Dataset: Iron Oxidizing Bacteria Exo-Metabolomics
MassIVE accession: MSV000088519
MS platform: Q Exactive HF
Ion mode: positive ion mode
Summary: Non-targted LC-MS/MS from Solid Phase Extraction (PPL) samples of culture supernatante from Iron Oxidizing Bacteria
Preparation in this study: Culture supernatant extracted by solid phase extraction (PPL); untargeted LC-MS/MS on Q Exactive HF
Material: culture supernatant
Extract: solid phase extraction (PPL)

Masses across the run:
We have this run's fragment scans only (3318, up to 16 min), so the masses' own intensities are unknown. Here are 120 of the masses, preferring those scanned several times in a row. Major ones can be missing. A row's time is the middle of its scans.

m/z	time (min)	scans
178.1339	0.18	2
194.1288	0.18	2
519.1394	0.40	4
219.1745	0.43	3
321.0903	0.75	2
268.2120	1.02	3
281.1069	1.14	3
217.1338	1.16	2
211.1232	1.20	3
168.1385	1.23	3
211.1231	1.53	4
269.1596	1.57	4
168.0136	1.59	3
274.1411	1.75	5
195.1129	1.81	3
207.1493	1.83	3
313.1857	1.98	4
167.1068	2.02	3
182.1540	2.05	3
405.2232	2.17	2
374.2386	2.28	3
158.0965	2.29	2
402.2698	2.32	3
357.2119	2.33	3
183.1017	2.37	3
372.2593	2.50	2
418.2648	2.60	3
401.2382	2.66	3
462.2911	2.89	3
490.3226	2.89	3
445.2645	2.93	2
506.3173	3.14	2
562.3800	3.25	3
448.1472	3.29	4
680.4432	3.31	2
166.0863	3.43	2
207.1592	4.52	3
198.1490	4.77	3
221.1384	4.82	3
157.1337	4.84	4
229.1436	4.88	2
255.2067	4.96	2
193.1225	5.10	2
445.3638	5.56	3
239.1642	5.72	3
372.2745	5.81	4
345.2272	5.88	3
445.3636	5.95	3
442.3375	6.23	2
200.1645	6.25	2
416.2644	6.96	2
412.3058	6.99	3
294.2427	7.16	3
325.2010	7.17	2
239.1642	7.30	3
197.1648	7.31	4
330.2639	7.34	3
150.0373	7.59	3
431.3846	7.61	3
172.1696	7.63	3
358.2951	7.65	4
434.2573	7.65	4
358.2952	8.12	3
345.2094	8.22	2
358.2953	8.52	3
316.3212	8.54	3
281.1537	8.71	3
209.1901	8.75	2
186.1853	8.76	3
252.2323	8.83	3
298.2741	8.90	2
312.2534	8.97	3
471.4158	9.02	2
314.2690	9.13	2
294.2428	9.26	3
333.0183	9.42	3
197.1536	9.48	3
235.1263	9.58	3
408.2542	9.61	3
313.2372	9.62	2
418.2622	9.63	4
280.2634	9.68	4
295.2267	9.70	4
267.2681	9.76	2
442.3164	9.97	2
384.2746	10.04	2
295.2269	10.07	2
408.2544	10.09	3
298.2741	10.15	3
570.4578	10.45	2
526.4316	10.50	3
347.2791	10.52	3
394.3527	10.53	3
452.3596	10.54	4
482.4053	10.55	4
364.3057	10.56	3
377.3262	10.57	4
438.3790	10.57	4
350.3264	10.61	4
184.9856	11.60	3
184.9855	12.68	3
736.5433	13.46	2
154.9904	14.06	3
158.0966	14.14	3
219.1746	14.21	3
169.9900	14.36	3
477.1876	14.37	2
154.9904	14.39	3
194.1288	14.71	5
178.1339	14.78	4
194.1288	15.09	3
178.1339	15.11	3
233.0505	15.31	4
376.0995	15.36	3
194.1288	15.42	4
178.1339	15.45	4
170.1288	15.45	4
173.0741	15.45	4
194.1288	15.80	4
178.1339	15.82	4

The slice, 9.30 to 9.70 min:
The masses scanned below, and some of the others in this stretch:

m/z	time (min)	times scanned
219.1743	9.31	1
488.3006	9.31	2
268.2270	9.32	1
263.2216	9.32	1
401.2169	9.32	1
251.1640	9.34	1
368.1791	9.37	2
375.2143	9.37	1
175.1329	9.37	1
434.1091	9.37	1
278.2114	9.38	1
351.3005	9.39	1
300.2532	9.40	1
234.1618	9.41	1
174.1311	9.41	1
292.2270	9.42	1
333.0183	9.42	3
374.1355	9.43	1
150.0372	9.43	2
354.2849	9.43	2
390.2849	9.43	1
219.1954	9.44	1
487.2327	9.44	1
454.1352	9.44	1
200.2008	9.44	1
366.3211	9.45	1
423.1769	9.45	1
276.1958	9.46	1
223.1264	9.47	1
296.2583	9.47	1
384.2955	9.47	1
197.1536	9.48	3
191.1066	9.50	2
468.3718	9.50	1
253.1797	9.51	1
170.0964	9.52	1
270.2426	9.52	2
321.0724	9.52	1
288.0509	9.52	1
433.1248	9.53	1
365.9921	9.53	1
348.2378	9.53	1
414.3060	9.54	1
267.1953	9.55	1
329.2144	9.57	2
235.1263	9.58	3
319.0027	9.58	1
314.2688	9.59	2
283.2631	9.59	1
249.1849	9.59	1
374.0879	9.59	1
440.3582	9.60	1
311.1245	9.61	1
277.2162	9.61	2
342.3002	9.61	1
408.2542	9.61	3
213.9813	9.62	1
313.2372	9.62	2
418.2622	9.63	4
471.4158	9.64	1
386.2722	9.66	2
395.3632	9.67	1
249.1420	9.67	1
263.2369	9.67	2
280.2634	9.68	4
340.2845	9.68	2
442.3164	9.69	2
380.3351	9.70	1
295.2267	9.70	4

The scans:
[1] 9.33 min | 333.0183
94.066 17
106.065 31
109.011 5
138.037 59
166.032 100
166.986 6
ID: By mass alone: 106.065 C7H8N+, 94.066 C6H8N+. No confident formula. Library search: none.

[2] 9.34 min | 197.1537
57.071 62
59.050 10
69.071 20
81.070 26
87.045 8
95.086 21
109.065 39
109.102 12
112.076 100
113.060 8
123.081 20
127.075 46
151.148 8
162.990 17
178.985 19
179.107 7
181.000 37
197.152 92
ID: By mass alone: 127.075 C7H11O2+, 123.081 C8H11O+, 113.060 C6H9O2+, 109.102 C8H13+, 109.065 C7H9O+, 95.086 C7H11+, 87.045 C4H7O2+, 81.070 C6H9+, 69.071 C5H9+, 59.050 C3H7O+, 57.071 C4H9+. No confident formula. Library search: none.

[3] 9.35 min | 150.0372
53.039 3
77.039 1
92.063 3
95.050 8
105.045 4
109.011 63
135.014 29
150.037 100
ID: The ion is C8H8NS+. Confidence 1.00.
Peaks:
150.037: C8H8NS+ (precursor)
135.014: C7H5NS+•
109.011: C6H5S+
53.039: C4H5+

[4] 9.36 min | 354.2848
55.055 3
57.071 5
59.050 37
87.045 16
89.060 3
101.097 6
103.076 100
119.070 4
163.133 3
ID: C17H40NO6+; most likely C17H36O6 as [M+NH4]+. No structure assigned. Confidence 0.95.
Peaks:
119.070: C5H11O3+
103.076: C5H11O2+
101.097: C6H13O+
87.045: C4H7O2+
59.050: C3H7O+
57.071: C4H9+
Chance of each structure for C17H36O6 [M+NH4]+:
42% CCCCOCCOCCOCOCCOCCOCCCC
58% none of these

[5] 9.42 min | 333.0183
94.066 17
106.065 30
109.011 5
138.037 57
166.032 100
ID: By mass alone: 106.065 C7H8N+, 94.066 C6H8N+. No confident formula. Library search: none.

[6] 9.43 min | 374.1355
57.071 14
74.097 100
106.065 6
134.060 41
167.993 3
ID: By mass alone: 134.060 C8H8NO+, 106.065 C7H8N+, 74.097 C4H12N+, 57.071 C4H9+. Formula candidates: C18H20N3O6+, score 0.17; C16H25NO7P+, score 0.12. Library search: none.

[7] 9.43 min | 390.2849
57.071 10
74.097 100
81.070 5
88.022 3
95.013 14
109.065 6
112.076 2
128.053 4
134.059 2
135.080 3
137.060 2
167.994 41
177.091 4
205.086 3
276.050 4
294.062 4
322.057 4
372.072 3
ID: Best ion formula, uncertain: C20H40NO6+. Confidence 0.76.
Peaks:
109.065: C7H9O+
95.013: C5H3O2+
81.070: C6H9+
74.097: C4H12N+
57.071: C4H9+

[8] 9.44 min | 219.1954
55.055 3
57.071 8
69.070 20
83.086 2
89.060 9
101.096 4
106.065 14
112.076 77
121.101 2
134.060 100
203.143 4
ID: The ion is C12H27O3+. A better scan would help confirm this. Some main peaks are unassigned, so the spectrum may be mixed.

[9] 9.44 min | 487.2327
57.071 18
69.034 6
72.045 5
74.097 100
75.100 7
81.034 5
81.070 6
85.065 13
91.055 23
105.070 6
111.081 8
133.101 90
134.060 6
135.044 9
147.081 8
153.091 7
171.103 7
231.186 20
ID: By mass alone: 171.103 C9H15O3+, 133.101 C10H13+, 111.081 C7H11O+, 105.070 C8H9+, 91.055 C7H7+, 85.065 C5H9O+, 81.070 C6H9+, 81.034 C5H5O+, 74.097 C4H12N+, 72.045 C3H6NO+, 69.034 C4H5O+. No confident formula. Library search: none.

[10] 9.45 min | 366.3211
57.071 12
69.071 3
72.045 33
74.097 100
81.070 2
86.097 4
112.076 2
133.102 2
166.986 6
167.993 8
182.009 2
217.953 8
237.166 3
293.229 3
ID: By mass alone: 74.097 C4H12N+, 72.045 C3H6NO+. No confident formula. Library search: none.

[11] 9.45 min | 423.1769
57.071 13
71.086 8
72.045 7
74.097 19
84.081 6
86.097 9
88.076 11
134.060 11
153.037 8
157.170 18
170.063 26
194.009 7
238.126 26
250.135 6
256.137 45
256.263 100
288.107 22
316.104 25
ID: By mass alone: 157.170 C9H21N2+, 134.060 C8H8NO+, 88.076 C4H10NO+, 86.097 C5H12N+, 84.081 C5H10N+, 74.097 C4H12N+, 72.045 C3H6NO+, 71.086 C5H11+. No confident formula. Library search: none.

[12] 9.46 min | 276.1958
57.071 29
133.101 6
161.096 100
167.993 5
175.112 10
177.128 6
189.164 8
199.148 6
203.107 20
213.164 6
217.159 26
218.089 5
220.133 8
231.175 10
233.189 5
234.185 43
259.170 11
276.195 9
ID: C17H26NO2+; most likely C17H25NO2 as [M+H]+. No structure assigned. Confidence 0.75.
Peaks:
276.195: C17H26NO2+ (precursor)
259.170: C17H23O2+
234.185: C15H24NO+
231.175: C16H23O+
220.133: C13H18NO2+
217.159: C15H21O+
213.164: C16H21+
203.107: C13H15O2+
199.148: C15H19+
189.164: C14H21+
177.128: C12H17O+
175.112: C12H15O+
161.096: C11H13O+
133.101: C10H13+
57.071: C4H9+

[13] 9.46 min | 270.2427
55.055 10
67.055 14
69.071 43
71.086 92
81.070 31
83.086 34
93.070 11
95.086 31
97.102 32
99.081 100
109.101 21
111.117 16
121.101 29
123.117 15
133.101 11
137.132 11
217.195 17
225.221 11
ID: The ion is C16H32NO2+. Confidence 0.99.
Peaks:
225.221: C15H29O+
217.195: C16H25+
137.132: C10H17+
133.101: C10H13+
123.117: C9H15+
121.101: C9H13+
111.117: C8H15+
109.101: C8H13+
99.081: C6H11O+
97.102: C7H13+
95.086: C7H11+
93.070: C7H9+
83.086: C6H11+
81.070: C6H9+
71.086: C5H11+
69.071: C5H9+
67.055: C5H7+
55.055: C4H7+

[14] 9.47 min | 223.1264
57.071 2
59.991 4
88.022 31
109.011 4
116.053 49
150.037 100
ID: C12H19N2S+; most likely C12H18N2S as [M+H]+. No structure assigned. Confidence 0.94. Class: Benzene and substituted derivatives.
Peaks:
150.037: C8H8NS+
116.053: C5H10NS+
109.011: C6H5S+
88.022: C3H6NS+
59.991: CH2NS+
Chance of each structure for C12H18N2S [M+H]+:
17% CCN(CC)C(=S)N(C)c1ccccc1 (in silico)
83% none of these

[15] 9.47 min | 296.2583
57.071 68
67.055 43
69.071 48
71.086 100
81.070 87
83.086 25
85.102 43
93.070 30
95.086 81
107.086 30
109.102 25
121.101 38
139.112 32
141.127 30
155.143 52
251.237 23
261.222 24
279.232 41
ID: The ion is C18H34NO2+. Confidence 1.00.
Peaks:
261.222: C18H29O+
251.237: C17H31O+
155.143: C10H19O+
141.127: C9H17O+
139.112: C9H15O+
121.101: C9H13+
109.102: C8H13+
107.086: C8H11+
95.086: C7H11+
93.070: C7H9+
85.102: C6H13+
83.086: C6H11+
81.070: C6H9+
71.086: C5H11+
69.071: C5H9+
67.055: C5H7+
57.071: C4H9+

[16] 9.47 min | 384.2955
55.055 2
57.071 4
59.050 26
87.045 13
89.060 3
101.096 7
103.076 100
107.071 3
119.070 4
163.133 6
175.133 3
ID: C18H42NO7+; most likely C18H38O7 as [M+NH4]+. No structure assigned. Confidence 0.94. Class: Organooxygen compounds.
Peaks:
163.133: C8H19O3+
119.070: C5H11O3+
103.076: C5H11O2+
101.096: C6H13O+
87.045: C4H7O2+
59.050: C3H7O+
Chance of each structure for C18H38O7 [M+NH4]+:
21% CCCCOCCOCCOCOCOCCOCCOCCCC (in silico)
79% none of these

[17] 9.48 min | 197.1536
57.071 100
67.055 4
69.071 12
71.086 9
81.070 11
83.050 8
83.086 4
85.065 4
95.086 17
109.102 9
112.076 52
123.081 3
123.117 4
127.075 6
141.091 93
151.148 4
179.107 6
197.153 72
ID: Neutral losses: C4H8 to 141.091. By mass alone: 141.091 C8H13O2+, 127.075 C7H11O2+, 109.102 C8H13+, 95.086 C7H11+, 83.050 C5H7O+, 81.070 C6H9+, 71.086 C5H11+, 69.071 C5H9+, 57.071 C4H9+. No confident formula. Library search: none.

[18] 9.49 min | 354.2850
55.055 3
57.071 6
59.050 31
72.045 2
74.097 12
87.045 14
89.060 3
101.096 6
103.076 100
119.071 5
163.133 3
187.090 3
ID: C17H40NO6+; most likely C17H36O6 as [M+NH4]+. No structure assigned. Confidence 0.94.
Peaks:
119.071: C5H11O3+
103.076: C5H11O2+
101.096: C6H13O+
87.045: C4H7O2+
59.050: C3H7O+
57.071: C4H9+
Chance of each structure for C17H36O6 [M+NH4]+:
42% CCCCOCCOCCOCOCCOCCOCCCC
58% none of these

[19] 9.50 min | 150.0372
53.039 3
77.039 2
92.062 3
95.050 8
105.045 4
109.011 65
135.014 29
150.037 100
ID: The ion is C8H8NS+. Possibly formed in the source. Confidence 1.00.
Peaks:
150.037: C8H8NS+ (precursor)
135.014: C7H5NS+•
109.011: C6H5S+
53.039: C4H5+

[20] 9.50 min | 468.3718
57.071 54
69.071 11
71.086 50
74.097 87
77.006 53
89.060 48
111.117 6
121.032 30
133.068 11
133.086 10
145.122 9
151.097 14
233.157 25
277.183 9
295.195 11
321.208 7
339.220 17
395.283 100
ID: Best ion formula, uncertain: C24H54NO5S+. Confidence 0.53.
Peaks:
395.283: C20H43O5S+
339.220: C16H35O5S+
295.195: C14H31O4S+
233.157: C12H25O2S+
151.097: C6H15O4+
145.122: C8H17O2+
133.068: C6H13OS+
121.032: C4H9O2S+
111.117: C8H15+
77.006: C2H5OS+
71.086: C5H11+
69.071: C5H9+
57.071: C4H9+

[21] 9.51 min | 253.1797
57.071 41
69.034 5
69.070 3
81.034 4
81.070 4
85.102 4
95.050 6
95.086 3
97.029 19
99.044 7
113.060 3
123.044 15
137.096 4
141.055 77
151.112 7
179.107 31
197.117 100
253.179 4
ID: C15H25O3+; most likely C15H24O3 as [M+H]+. No structure assigned. Confidence 0.95.
Peaks:
253.179: C15H25O3+ (precursor)
197.117: C11H17O3+
179.107: C11H15O2+
151.112: C10H15O+
141.055: C7H9O3+
123.044: C7H7O2+
99.044: C5H7O2+
97.029: C5H5O2+
95.050: C6H7O+
85.102: C6H13+
81.070: C6H9+
69.034: C4H5O+
57.071: C4H9+
Chance of each structure for C15H24O3 [M+H]+:
9% 5,7-ditert-butyl-8-oxabicyclo[3.2.1]octane-3,6-dione, CC(C)(C)C1C(=O)C2(C(C)(C)C)CC(=O)CC1O2
4% CC(C)(C)CC(=O)C=CC=CC(=O)OC(C)(C)C (in silico)
87% none of these

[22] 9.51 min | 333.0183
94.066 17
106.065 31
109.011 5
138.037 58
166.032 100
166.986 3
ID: By mass alone: 106.065 C7H8N+, 94.066 C6H8N+. No confident formula. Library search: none.

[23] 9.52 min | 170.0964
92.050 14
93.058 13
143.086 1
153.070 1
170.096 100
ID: The ion is C12H12N+. Confidence 1.00.
Peaks:
170.096: C12H12N+ (precursor)
153.070: C12H9+
143.086: C11H11+
93.058: C6H7N+•
92.050: C6H6N+

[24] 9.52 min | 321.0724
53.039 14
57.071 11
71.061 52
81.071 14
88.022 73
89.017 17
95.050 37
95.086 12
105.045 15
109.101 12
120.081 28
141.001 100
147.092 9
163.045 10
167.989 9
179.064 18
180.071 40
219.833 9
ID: By mass alone: 147.092 C9H11N2+, 120.081 C8H10N+, 109.101 C8H13+, 105.045 C6H5N2+, 95.086 C7H11+, 95.050 C6H7O+, 81.071 C6H9+, 71.061 C3H7N2+, 57.071 C4H9+. Formula candidates: C15H17N2O2S2+, score 0.44. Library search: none.

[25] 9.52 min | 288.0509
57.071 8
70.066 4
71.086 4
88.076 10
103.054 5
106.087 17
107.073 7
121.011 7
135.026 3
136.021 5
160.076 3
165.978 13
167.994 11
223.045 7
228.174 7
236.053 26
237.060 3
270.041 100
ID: Tentatively 2-(1,3-benzothiazol-2-ylsulfanyl)-1-phenylethanol, OC(CSc1nc2ccccc2s1)c1ccccc1 (C15H13NOS2, [M+H]+). Confidence 0.61.
Peaks:
270.041: C15H12NS2+
236.053: C15H10NS+
167.994: C7H6NS2+
165.978: C7H4NS2+
136.021: C7H6NS+
121.011: C7H5S+
103.054: C8H7+
Chance of each structure for C15H13NOS2 [M+H]+:
61% 2-(1,3-benzothiazol-2-ylsulfanyl)-1-phenylethanol, OC(CSc1nc2ccccc2s1)c1ccccc1
39% none of these

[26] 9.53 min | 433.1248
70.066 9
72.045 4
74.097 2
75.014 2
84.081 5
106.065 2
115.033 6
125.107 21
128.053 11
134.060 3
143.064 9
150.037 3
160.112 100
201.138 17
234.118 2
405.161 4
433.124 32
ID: By mass alone: 125.107 C7H13N2+, 70.066 C4H8N+. No confident formula. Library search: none.

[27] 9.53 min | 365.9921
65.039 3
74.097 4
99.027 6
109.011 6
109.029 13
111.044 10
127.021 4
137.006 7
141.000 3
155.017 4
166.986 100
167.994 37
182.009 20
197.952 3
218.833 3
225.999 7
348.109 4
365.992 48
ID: By mass alone: 111.044 C6H7O2+, 109.029 C6H5O2+. No confident formula. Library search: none.

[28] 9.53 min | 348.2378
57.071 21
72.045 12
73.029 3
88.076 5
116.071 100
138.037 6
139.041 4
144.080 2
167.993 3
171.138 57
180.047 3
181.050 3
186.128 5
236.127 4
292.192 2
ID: Best ion formula, uncertain: C17H34NO6+. Confidence 0.58.
Peaks:
186.128: C13H16N+
171.138: C10H19O2+
116.071: C5H10NO2+
88.076: C4H10NO+
72.045: C3H6NO+
57.071: C4H9+

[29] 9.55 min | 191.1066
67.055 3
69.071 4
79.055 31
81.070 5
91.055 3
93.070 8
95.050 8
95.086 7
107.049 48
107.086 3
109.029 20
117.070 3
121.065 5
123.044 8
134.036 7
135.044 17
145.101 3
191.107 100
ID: The ion is C12H15O2+. Confidence 0.99.
Peaks:
191.107: C12H15O2+ (precursor)
145.101: C11H13+
135.044: C8H7O2+
134.036: C8H6O2+•
123.044: C7H7O2+
121.065: C8H9O+
117.070: C9H9+
109.029: C6H5O2+
107.086: C8H11+
107.049: C7H7O+
95.086: C7H11+
95.050: C6H7O+
93.070: C7H9+
91.055: C7H7+
81.070: C6H9+
79.055: C6H7+
69.071: C5H9+
67.055: C5H7+

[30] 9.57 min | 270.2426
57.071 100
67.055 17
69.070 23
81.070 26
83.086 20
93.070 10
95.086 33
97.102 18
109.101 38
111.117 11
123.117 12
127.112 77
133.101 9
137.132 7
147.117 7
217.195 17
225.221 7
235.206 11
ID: The ion is C16H32NO2+. Confidence 0.99.
Peaks:
235.206: C16H27O+
225.221: C15H29O+
217.195: C16H25+
147.117: C11H15+
137.132: C10H17+
133.101: C10H13+
127.112: C8H15O+
123.117: C9H15+
111.117: C8H15+
109.101: C8H13+
97.102: C7H13+
95.086: C7H11+
93.070: C7H9+
83.086: C6H11+
81.070: C6H9+
69.070: C5H9+
67.055: C5H7+
57.071: C4H9+

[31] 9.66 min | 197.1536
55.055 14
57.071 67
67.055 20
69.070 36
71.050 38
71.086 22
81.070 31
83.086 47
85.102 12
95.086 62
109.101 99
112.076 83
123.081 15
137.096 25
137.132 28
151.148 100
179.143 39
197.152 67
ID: Neutral losses: H2O to 179.143, CH2O2 to 151.148, C2H4O2 to 137.132. By mass alone: 151.148 C11H19+, 137.132 C10H17+, 137.096 C9H13O+, 123.081 C8H11O+, 109.101 C8H13+, 95.086 C7H11+, 85.102 C6H13+, 83.086 C6H11+, 81.070 C6H9+, 71.086 C5H11+, 71.050 C4H7O+, 69.070 C5H9+, 67.055 C5H7+, 57.071 C4H9+. No confident formula. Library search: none.

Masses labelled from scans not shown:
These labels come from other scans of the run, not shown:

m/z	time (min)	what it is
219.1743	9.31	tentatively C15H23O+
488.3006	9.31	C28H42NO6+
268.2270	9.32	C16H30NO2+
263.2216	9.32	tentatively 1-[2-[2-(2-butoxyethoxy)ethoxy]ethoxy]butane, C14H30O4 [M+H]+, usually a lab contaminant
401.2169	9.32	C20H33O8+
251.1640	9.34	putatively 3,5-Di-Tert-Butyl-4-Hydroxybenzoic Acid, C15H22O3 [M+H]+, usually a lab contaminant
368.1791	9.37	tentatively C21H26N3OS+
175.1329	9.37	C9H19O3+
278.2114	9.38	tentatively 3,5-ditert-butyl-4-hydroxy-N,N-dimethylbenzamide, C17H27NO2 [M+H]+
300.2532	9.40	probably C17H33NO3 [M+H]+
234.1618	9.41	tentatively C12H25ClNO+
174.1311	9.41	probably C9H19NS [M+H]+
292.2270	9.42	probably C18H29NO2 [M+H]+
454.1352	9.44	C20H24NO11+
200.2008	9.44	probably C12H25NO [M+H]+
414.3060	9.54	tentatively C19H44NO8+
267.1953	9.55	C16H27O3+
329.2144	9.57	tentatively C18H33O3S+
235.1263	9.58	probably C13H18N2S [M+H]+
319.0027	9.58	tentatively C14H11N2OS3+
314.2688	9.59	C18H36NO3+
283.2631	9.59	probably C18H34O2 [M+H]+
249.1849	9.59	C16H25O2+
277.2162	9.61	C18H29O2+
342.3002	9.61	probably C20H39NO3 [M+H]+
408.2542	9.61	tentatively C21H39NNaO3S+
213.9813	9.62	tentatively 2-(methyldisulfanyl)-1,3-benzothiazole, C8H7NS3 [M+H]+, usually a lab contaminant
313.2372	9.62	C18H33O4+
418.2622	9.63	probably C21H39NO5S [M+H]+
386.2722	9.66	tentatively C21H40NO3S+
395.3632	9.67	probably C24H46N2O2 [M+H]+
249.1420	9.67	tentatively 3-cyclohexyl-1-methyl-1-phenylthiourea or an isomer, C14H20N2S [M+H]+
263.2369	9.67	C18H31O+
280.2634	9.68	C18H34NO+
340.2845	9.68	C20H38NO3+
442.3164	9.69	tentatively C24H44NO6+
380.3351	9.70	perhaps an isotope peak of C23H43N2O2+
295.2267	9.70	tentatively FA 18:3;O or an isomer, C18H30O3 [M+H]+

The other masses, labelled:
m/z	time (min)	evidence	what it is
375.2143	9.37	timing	probably [M+K]+ of the molecule that gives 354.2849 (C17H36O6)
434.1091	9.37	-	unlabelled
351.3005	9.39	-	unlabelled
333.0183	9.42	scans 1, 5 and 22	unlabelled
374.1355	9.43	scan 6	unlabelled
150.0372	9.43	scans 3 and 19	C8H8NS+
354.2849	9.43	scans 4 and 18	probably C17H36O6 [M+NH4]+
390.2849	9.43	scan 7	tentatively C20H40NO6+
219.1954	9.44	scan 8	probably C12H27O3+ (the spectrum may be mixed), in a PEG-type series, so probably a contaminant
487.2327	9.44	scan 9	unlabelled
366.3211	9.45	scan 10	unlabelled
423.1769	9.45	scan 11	unlabelled
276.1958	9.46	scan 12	probably C17H25NO2 [M+H]+
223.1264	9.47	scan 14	probably C12H18N2S [M+H]+
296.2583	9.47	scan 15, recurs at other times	C18H34NO2+ (perhaps background, or a peak's tail)
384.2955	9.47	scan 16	probably C18H38O7 [M+NH4]+
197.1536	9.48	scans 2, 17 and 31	unlabelled
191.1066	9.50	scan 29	C12H15O2+
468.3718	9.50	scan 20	tentatively C24H54NO5S+
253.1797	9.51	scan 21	probably C15H24O3 [M+H]+
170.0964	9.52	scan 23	C12H12N+
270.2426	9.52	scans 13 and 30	C16H32NO2+
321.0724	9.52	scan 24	unlabelled
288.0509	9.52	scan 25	tentatively 2-(1,3-benzothiazol-2-ylsulfanyl)-1-phenylethanol, C15H13NOS2 [M+H]+
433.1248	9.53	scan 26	unlabelled
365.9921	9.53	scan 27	unlabelled
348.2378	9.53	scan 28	tentatively C17H34NO6+
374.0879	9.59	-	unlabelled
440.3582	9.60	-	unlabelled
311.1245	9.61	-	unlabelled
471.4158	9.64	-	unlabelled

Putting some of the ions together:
- At 9.43 min, 2 masses probably come from one molecule, C17H36O6: 354.2849 [M+NH4]+ and 375.2143 [M+K]+.